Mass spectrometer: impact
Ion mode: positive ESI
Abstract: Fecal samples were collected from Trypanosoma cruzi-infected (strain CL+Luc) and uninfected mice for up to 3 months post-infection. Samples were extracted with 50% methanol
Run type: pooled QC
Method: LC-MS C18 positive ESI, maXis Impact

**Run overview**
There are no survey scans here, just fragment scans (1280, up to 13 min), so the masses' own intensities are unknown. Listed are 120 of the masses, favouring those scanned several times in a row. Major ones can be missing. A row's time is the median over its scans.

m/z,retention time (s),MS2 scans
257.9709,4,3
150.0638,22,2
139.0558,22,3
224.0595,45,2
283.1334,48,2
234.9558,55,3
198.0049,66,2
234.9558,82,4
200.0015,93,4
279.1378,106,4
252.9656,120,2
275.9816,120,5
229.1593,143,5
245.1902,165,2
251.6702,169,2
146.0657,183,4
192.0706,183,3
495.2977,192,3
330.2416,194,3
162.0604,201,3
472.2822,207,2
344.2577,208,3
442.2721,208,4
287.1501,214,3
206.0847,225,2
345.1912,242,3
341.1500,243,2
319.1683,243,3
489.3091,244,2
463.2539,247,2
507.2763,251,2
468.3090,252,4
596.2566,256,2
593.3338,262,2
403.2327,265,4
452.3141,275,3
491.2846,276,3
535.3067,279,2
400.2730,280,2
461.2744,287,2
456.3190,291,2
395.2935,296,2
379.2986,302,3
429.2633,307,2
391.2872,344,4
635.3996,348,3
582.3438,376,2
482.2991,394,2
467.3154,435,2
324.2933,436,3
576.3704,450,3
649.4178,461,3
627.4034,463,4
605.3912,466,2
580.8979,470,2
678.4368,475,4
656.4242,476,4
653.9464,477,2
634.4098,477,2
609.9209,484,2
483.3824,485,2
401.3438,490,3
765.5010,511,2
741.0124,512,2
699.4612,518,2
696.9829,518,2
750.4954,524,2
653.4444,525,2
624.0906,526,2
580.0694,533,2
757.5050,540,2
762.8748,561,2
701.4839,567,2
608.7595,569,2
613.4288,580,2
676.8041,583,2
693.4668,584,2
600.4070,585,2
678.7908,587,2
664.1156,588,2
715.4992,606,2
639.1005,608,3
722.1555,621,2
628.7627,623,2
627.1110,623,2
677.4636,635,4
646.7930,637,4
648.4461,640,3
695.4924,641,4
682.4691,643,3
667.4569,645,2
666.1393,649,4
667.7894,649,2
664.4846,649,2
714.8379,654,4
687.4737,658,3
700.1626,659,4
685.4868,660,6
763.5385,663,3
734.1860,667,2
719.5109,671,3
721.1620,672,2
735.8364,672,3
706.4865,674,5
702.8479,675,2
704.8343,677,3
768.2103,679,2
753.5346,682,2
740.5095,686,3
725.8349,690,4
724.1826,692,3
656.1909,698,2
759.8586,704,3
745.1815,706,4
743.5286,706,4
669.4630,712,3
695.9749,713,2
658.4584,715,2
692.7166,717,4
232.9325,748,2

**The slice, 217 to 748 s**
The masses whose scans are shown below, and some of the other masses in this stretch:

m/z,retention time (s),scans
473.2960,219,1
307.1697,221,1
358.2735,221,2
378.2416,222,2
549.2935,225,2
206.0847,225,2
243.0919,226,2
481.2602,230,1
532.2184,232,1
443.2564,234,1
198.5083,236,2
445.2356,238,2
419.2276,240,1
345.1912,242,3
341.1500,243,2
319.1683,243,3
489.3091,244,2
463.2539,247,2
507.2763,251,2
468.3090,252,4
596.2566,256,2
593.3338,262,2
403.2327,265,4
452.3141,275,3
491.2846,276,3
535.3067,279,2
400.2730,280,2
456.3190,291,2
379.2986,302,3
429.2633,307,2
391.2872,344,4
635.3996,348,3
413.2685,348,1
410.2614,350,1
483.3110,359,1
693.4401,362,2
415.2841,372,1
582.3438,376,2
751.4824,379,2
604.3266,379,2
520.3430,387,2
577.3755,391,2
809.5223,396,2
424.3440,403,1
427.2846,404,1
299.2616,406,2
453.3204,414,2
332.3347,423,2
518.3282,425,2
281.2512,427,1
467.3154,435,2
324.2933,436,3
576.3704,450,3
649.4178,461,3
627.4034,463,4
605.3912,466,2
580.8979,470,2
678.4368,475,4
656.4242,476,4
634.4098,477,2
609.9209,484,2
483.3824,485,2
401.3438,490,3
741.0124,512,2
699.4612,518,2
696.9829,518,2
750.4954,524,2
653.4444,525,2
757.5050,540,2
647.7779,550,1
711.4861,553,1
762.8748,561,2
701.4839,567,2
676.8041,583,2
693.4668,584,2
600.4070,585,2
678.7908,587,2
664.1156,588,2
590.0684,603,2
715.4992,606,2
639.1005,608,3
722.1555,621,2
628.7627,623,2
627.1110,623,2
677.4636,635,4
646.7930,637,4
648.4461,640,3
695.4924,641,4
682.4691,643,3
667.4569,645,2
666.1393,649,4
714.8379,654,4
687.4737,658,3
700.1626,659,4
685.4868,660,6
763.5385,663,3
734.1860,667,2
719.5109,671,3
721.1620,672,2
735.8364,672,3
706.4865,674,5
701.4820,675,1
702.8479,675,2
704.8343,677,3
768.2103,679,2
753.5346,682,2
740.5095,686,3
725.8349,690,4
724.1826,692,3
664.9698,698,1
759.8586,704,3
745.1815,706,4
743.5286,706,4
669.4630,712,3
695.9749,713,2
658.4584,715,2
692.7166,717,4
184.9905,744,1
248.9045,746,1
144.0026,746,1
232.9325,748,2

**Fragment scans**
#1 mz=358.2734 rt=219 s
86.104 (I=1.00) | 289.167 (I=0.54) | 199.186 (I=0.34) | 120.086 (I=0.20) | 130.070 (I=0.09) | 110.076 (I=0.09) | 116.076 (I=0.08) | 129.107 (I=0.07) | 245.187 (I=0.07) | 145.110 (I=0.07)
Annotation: Ion formula probably C18H36N3O4+. Some main peaks are unassigned, so the spectrum may be mixed.

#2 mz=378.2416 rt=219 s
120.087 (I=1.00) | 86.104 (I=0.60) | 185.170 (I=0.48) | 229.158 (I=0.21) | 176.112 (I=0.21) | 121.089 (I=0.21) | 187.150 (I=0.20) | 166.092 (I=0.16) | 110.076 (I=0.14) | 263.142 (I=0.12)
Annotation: Ion formula probably C20H32N3O4+. This scan alone may not settle the call. Some main peaks are unassigned, so the spectrum may be mixed.

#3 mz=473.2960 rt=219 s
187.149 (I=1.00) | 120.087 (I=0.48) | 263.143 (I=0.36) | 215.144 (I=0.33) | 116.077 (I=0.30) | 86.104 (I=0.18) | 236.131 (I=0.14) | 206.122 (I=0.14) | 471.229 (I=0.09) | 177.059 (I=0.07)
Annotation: C22H41N4O7+; most likely C22H40N4O7 as [M+H]+. No structure assigned. This scan alone may not settle the call.
Peak formulas, by exact mass: 187.149: C14H19+; 215.144: C15H19O+; 236.131: C13H18NO3+

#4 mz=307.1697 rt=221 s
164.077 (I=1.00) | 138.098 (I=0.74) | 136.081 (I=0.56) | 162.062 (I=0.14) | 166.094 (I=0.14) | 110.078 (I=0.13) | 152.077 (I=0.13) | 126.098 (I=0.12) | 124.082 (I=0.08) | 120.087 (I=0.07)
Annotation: Ion formula probably C16H23N2O4+. This scan alone may not settle the call. Some main peaks are unassigned, so the spectrum may be mixed.

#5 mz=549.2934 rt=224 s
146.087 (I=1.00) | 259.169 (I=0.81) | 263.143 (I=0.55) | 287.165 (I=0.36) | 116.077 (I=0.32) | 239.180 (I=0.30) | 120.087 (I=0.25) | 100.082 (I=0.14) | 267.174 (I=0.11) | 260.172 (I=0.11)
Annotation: Ion formula probably C27H41N4O8+.
Peak formulas, by exact mass: 239.180: C18H23+

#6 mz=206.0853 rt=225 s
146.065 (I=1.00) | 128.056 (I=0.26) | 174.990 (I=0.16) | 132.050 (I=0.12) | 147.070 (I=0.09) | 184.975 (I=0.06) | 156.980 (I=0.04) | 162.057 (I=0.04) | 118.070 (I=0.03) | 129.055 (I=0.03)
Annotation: Losses from the precursor: C2H4O2 to 146.065. Candidate ion formulas, none certain: C8H16NO3S+, score 0.35. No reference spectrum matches.

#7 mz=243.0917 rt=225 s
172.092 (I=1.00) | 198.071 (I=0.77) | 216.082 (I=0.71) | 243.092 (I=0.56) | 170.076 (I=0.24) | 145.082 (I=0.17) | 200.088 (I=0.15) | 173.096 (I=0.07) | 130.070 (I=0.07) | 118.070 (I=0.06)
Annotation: Losses from the precursor: HCN to 216.082, CH3NO to 198.071. Candidate ion formulas, none certain: C9H15N4O2S+, score 0.76. The first would be C9H14N4O2S as [M+H]+. Under C9H15N4O2S+: fragments: 216.082 C8H14N3O2S+, 200.088 C8H14N3OS+, 198.071 C8H12N3OS+, 172.092 C7H14N3S+, 170.076 C7H12N3S+, 130.070 C6H12NS+, 118.070 C5H12NS+. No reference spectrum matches.

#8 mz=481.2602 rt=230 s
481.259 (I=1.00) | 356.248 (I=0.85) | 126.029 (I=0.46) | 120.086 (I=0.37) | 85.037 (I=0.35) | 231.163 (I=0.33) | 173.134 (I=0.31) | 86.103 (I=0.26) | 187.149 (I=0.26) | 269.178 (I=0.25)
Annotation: C21H41N2O8S+; most likely C21H40N2O8S as [M+H]+. No structure assigned. This scan alone may not settle the call.
Structure candidates for C21H40N2O8S [M+H]+, most likely first: C[N+](C)(C)CC(CC(=O)[O-])OC(=O)CCCCCCCCCCC(=O)NCCS(=O)(=O)O (in silico): 0.18; not listed: 0.82
Peak formulas, by exact mass: 120.086: C5H14NS+; 173.134: C13H17+; 187.149: C14H19+; 356.248: C19H34NO5+; 481.259: precursor

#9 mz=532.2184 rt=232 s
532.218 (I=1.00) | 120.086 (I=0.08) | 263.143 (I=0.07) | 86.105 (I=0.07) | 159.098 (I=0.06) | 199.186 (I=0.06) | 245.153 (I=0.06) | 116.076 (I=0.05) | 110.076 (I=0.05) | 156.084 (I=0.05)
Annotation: No confident formula. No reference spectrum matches.

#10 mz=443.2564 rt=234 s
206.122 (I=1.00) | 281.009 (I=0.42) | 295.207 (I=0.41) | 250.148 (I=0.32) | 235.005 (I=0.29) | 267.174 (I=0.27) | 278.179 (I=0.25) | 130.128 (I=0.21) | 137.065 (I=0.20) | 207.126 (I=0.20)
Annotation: Ion formula probably C25H35N2O5+. This scan alone may not settle the call. Some main peaks are unassigned, so the spectrum may be mixed.

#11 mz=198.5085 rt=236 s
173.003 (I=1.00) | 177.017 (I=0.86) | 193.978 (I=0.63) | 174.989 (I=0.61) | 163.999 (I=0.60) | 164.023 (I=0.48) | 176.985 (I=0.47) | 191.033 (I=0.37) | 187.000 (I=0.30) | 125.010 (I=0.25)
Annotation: Reads as inorganic or metal-containing ion. This scan alone may not settle the call.

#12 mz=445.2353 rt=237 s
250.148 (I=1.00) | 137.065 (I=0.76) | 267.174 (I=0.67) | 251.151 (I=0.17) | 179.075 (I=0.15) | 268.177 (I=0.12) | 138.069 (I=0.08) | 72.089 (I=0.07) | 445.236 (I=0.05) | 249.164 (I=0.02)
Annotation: [M+H]+ of C24H32N2O6; best candidate, uncertain: JBIR-94, COc1cc(CCC(=O)NCCCCNC(=O)CCc2ccc(O)c(OC)c2)ccc1O.
Structure candidates for C24H32N2O6 [M+H]+, most likely first: JBIR-94, COc1cc(CCC(=O)NCCCCNC(=O)CCc2ccc(O)c(OC)c2)ccc1O: 0.67; not listed: 0.33

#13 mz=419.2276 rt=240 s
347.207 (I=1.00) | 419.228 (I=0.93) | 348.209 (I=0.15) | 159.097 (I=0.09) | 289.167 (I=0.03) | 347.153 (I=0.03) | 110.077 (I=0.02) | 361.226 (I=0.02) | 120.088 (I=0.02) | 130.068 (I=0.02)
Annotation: C18H36NaO9+; most likely C18H36O9 as [M+Na]+. No structure assigned. Likely class: Carboxylic acids and derivatives.
Structure candidates for C18H36O9 [M+Na]+, most likely first: CCCOCCOCCOCCOCCOCCOCCOCCC(=O)O: 0.06; O=C(O)CCOCCCOCCCOCCCOCCCOCC(O)CO (in silico): 0.04; CC(C)OCCOCCOCCOCCOCCOCCOCCC(=O)O: 0.04; COCCOCCOCCOCCOCCCOCCCOCCC(=O)O (in silico): 0.03; not listed: 0.83

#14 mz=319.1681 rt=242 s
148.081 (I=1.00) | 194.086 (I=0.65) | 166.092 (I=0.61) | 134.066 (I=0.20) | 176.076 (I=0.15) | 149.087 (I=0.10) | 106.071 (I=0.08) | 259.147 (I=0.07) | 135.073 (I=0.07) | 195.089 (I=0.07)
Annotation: Ion formula C17H23N2O4+; adduct and structure open. This scan alone may not settle the call. Some main peaks are unassigned, so the spectrum may be mixed.

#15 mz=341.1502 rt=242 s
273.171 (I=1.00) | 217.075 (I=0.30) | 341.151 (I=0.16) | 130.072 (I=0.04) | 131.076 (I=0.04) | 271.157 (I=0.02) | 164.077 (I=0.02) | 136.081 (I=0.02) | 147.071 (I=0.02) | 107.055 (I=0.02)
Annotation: Ion formula probably C17H22N2NaO4+. This ion alone may not settle the call. Some main peaks are unassigned, so the spectrum may be mixed.

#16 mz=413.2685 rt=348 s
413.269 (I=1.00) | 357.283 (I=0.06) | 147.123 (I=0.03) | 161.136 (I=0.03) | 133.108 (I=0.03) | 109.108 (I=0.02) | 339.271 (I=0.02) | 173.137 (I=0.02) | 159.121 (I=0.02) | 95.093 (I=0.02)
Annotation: Ion formula probably C24H38NaO4+.

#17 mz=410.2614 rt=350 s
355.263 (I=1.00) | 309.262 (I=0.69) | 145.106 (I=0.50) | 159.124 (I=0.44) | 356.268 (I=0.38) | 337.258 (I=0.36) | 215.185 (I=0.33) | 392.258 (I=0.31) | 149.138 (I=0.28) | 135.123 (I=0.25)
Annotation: By mass alone: 159.124 C6H15N4O+. No confident formula. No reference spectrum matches.

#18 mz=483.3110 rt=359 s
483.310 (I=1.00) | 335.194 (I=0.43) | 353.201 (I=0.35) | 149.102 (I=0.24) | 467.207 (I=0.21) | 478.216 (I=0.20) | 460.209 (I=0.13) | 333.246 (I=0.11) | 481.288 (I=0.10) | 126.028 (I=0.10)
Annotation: No confident formula. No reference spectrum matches.

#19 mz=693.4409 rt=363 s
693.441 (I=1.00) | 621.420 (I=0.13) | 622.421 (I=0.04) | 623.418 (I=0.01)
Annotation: C33H66NaO13+; most likely C33H66O13 as [M+Na]+. No structure assigned. This ion alone may not settle the call.

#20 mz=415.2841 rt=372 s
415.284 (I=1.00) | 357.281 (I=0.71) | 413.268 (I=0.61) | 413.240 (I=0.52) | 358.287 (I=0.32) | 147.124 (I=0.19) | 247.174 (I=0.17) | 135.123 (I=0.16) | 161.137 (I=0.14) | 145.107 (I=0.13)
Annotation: Ion formula C24H40NaO4+; adduct and structure open. This scan alone may not settle the call.

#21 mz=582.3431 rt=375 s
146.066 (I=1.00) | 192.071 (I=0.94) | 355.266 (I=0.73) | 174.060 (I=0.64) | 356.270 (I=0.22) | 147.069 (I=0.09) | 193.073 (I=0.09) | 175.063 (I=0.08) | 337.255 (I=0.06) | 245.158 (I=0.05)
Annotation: Ion formula C34H48NO7+; adduct and structure open. This scan alone may not settle the call.

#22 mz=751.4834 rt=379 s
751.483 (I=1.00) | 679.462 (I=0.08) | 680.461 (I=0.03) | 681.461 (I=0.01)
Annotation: Ion formula probably C36H72NaO14+. This ion alone may not settle the call.

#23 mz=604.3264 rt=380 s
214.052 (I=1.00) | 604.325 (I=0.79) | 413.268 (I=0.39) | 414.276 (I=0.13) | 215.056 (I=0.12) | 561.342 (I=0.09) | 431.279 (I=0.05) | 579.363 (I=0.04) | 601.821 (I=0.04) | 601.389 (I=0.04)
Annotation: Ion formula probably C34H47NNaO7+.
Structure candidates for C34H47NO7 [M+Na]+, most likely first: CC(CCC(=O)O)C1CCC2C3C(O)CC4CC(OC(=O)CC5C(=O)Nc6ccccc65)CCC4(C)C3CC(O)C12C (in silico): 0.23; not listed: 0.77
Peak formulas, by exact mass: 214.052: C12H8NO3+

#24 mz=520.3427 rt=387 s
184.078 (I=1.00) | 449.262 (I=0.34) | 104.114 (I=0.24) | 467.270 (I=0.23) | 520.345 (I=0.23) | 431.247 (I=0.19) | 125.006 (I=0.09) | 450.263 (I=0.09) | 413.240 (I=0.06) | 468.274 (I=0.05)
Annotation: C26H51NO7P+; most likely C26H50NO7P as [M+H]+. No structure assigned. This scan alone may not settle the call.
Peak formulas, by exact mass: 184.078: C12H10NO+; 520.345: precursor

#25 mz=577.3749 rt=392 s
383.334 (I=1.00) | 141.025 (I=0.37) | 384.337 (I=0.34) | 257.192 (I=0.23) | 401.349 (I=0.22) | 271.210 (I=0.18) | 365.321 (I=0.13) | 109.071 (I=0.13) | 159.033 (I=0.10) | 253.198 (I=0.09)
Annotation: C33H53O8+; most likely C33H52O8 as [M+H]+. No structure assigned. Likely class: Steroids and steroid derivatives.
Peak formulas, by exact mass: 253.198: C19H25+; 257.192: C18H25O+; 271.210: C19H27O+; 365.321: C27H41+; 383.334: C27H43O+

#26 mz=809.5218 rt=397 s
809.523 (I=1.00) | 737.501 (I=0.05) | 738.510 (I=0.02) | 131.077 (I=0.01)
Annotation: Ion formula probably C39H78NaO15+. This ion alone may not settle the call.
Peak formulas, by exact mass: 737.501: C36H74NaO13+ (loss of C3H4O2); 809.523: precursor

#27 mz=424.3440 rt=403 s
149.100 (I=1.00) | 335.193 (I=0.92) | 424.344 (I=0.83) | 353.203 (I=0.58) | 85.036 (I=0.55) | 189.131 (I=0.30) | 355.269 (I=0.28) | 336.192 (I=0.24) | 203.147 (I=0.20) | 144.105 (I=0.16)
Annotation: Ion formula probably C25H46NO4+. This scan alone may not settle the call. Some main peaks are unassigned, so the spectrum may be mixed.

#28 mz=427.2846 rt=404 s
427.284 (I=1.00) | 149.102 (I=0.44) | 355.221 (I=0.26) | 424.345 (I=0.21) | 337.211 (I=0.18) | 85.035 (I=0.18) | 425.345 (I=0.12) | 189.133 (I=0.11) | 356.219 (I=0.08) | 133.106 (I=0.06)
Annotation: Ion formula probably C25H40NaO4+. This ion alone may not settle the call. Some main peaks are unassigned, so the spectrum may be mixed.

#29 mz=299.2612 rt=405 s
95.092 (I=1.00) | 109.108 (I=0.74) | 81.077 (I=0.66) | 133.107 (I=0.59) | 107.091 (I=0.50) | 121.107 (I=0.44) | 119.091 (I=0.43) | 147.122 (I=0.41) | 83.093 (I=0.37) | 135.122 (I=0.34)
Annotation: Ion formula C18H35O3+; adduct and structure open. This ion alone may not settle the call. Some main peaks are unassigned, so the spectrum may be mixed.

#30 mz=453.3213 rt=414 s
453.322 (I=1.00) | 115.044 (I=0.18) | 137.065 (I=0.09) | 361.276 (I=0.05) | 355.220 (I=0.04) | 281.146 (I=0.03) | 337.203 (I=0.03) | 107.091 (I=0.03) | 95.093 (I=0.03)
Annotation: Ion formula probably C24H46NaO6+. This scan alone may not settle the call.

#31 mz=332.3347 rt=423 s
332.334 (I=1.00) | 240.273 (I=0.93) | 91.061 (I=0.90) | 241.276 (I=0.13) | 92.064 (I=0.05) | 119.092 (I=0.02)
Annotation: Ion formula C23H42N+; adduct and structure open. This scan alone may not settle the call. Some main peaks are unassigned, so the spectrum may be mixed.

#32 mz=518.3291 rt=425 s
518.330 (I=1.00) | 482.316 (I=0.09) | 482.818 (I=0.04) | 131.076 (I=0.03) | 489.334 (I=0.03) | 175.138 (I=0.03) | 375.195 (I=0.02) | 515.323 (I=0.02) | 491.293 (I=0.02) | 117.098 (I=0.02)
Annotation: Ion formula probably C26H49NO7P+. This scan alone may not settle the call.

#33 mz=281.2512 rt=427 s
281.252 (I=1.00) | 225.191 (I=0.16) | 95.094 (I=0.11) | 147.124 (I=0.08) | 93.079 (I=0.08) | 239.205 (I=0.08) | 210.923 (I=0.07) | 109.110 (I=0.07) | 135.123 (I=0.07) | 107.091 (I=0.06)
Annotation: Ion formula probably C18H33O2+. This scan alone may not settle the call.

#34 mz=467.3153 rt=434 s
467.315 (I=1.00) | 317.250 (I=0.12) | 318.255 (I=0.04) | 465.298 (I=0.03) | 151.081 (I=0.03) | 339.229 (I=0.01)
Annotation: Ion formula probably C28H44NaO4+. This scan alone may not settle the call.
Peak formulas, by exact mass: 339.229: C21H32NaO2+; 467.315: precursor

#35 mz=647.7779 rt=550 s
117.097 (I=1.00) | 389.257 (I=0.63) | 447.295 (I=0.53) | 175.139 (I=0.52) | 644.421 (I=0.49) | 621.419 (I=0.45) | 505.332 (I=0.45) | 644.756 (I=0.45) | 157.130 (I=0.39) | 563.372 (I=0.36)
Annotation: No confident formula. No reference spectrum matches.

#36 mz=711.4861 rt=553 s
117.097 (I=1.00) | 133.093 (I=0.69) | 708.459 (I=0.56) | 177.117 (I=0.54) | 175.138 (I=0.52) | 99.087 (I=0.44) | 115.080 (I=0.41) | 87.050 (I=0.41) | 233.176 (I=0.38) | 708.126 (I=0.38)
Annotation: No confident formula. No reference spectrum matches.

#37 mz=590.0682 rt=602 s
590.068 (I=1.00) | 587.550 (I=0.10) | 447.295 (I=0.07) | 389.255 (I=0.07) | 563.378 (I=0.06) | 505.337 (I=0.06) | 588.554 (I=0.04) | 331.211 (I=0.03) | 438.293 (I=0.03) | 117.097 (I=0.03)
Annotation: Reads as inorganic or metal-containing ion. This scan alone may not settle the call.

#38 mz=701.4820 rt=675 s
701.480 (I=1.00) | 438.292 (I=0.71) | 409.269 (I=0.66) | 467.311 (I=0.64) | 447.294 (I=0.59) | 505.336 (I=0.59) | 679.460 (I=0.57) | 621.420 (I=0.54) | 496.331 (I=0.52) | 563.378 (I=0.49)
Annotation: Candidate ion formulas, none certain: C44H60F3N4+, score 0.16. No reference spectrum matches.

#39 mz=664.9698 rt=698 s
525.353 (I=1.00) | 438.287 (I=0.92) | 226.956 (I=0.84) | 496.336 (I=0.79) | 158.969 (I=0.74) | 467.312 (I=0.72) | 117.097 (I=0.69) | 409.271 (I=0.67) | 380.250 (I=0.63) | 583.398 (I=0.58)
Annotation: Reads as inorganic or metal-containing ion. This scan alone may not settle the call.

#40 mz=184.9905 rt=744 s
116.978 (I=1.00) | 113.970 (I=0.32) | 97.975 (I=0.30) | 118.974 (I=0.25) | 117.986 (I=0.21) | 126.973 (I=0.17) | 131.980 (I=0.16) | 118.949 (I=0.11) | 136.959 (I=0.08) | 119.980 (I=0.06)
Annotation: Reads as inorganic or metal-containing ion.

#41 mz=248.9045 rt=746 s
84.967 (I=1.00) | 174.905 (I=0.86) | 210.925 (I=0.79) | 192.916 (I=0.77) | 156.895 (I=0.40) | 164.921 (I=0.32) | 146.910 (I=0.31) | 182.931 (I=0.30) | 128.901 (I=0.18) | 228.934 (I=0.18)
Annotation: Reads as inorganic or metal-containing ion.

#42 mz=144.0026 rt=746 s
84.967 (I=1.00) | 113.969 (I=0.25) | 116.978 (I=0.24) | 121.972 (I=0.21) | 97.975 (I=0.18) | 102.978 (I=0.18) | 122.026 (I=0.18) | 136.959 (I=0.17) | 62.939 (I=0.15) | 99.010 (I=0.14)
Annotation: Reads as inorganic or metal-containing ion.

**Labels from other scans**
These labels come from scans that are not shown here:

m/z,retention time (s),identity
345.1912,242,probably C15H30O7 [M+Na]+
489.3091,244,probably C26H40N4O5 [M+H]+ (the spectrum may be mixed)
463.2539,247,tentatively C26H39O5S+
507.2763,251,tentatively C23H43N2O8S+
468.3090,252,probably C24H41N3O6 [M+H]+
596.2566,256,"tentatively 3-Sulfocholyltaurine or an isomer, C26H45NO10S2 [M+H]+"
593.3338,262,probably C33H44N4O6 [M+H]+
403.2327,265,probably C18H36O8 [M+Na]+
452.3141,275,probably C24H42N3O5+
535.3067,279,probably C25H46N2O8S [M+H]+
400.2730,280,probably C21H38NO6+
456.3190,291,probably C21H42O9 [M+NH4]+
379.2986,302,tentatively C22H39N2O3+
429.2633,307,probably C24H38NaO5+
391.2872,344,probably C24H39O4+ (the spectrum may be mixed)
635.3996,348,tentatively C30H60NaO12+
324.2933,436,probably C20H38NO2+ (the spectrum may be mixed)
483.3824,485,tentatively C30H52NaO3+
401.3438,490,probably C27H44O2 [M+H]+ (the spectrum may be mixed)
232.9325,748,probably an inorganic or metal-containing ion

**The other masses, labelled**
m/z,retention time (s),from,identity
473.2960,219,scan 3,probably C22H40N4O7 [M+H]+
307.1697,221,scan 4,tentatively C16H23N2O4+ (the spectrum may be mixed)
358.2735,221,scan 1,tentatively C18H36N3O4+ (the spectrum may be mixed)
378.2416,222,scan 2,tentatively C20H32N3O4+ (the spectrum may be mixed)
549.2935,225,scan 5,tentatively C27H41N4O8+
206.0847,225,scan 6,not assigned
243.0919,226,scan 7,not assigned
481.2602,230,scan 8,probably C21H40N2O8S [M+H]+
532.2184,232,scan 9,not assigned
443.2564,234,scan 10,tentatively C25H35N2O5+ (the spectrum may be mixed)
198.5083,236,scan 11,probably an inorganic or metal-containing ion
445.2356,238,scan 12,"tentatively JBIR-94, C24H32N2O6 [M+H]+"
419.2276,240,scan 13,probably C18H36O9 [M+Na]+
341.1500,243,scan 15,tentatively C17H22N2NaO4+ (the spectrum may be mixed)
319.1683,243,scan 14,probably C17H23N2O4+ (the spectrum may be mixed)
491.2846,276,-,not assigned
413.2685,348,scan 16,tentatively C24H38NaO4+
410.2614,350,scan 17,not assigned
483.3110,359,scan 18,not assigned
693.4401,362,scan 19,probably C33H66O13 [M+Na]+
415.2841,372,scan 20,probably C24H40NaO4+
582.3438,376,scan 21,probably C34H48NO7+
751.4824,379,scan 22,tentatively C36H72NaO14+
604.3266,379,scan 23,tentatively C34H47NNaO7+
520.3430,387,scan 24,probably C26H50NO7P [M+H]+
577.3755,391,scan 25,probably C33H52O8 [M+H]+
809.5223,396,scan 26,tentatively C39H78NaO15+
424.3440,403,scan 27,tentatively C25H46NO4+ (the spectrum may be mixed)
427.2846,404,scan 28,tentatively C25H40NaO4+ (the spectrum may be mixed)
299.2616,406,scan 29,probably C18H35O3+ (the spectrum may be mixed)
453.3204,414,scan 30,tentatively C24H46NaO6+
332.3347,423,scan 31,probably C23H42N+ (the spectrum may be mixed)
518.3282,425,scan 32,tentatively C26H49NO7P+
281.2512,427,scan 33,tentatively C18H33O2+
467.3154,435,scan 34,tentatively C28H44NaO4+
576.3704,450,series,"likely a PEG-type polymer or detergent, one of a series 44.026 Da apart in neutral mass"
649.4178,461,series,"likely a PEG-type polymer or detergent, one of a series 44.026 Da apart in neutral mass"
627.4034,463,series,"likely a PEG-type polymer or detergent, one of a series 44.026 Da apart in neutral mass"
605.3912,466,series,"likely a PEG-type polymer or detergent, one of a series 44.026 Da apart in neutral mass"
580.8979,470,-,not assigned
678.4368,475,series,"likely a PEG-type polymer or detergent, one of a series 44.026 Da apart in neutral mass"
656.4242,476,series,"likely a PEG-type polymer or detergent, one of a series 44.026 Da apart in neutral mass"
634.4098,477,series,"likely a PEG-type polymer or detergent, one of a series 44.026 Da apart in neutral mass"
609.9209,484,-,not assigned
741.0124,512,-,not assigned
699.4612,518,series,"likely a PEG-type polymer or detergent, one of a series 44.026 Da apart in neutral mass"
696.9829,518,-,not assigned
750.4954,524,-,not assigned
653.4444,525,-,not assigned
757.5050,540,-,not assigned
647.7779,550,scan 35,not assigned
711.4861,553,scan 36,not assigned
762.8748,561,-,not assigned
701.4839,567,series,"likely a PEG-type polymer or detergent, one of a series 44.026 Da apart in neutral mass"
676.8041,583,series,"likely a PEG-type polymer or detergent, one of a series 44.026 Da apart in neutral mass"
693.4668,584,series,"likely a PEG-type polymer or detergent, one of a series 44.026 Da apart in neutral mass"
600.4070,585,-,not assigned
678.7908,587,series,"likely a PEG-type polymer or detergent, one of a series 44.026 Da apart in neutral mass"
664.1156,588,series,"likely a PEG-type polymer or detergent, one of a series 44.026 Da apart in neutral mass"
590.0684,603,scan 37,probably an inorganic or metal-containing ion
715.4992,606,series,"likely a PEG-type polymer or detergent, one of a series 44.026 Da apart in neutral mass"
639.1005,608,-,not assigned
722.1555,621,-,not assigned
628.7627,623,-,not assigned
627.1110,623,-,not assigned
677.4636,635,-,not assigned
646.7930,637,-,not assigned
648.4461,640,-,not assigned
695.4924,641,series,"likely a PEG-type polymer or detergent, one of a series 44.026 Da apart in neutral mass"
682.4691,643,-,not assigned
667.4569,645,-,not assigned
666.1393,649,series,"likely a PEG-type polymer or detergent, one of a series 44.026 Da apart in neutral mass"
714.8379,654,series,"likely a PEG-type polymer or detergent, one of a series 44.026 Da apart in neutral mass"
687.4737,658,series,"likely a PEG-type polymer or detergent, one of a series 44.026 Da apart in neutral mass"
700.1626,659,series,"likely a PEG-type polymer or detergent, one of a series 44.026 Da apart in neutral mass"
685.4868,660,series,"likely a PEG-type polymer or detergent, one of a series 44.026 Da apart in neutral mass"
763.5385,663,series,"likely a PEG-type polymer or detergent, one of a series 44.026 Da apart in neutral mass"
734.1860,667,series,"likely a PEG-type polymer or detergent, one of a series 44.026 Da apart in neutral mass"
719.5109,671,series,"likely a PEG-type polymer or detergent, one of a series 44.026 Da apart in neutral mass"
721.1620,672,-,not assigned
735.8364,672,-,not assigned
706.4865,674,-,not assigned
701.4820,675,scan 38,not assigned
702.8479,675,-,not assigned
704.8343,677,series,"likely a PEG-type polymer or detergent, one of a series 44.026 Da apart in neutral mass"
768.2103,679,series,"likely a PEG-type polymer or detergent, one of a series 44.026 Da apart in neutral mass"
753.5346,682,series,"likely a PEG-type polymer or detergent, one of a series 44.026 Da apart in neutral mass"
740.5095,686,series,"likely a PEG-type polymer or detergent, one of a series 44.026 Da apart in neutral mass"
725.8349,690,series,"likely a PEG-type polymer or detergent, one of a series 44.026 Da apart in neutral mass"
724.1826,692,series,"likely a PEG-type polymer or detergent, one of a series 44.026 Da apart in neutral mass"
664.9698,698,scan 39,probably an inorganic or metal-containing ion
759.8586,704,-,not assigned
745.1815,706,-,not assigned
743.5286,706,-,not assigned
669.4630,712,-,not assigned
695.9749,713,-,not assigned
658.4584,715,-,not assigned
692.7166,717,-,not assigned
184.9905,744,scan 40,probably an inorganic or metal-containing ion
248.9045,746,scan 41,probably an inorganic or metal-containing ion
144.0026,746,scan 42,probably an inorganic or metal-containing ion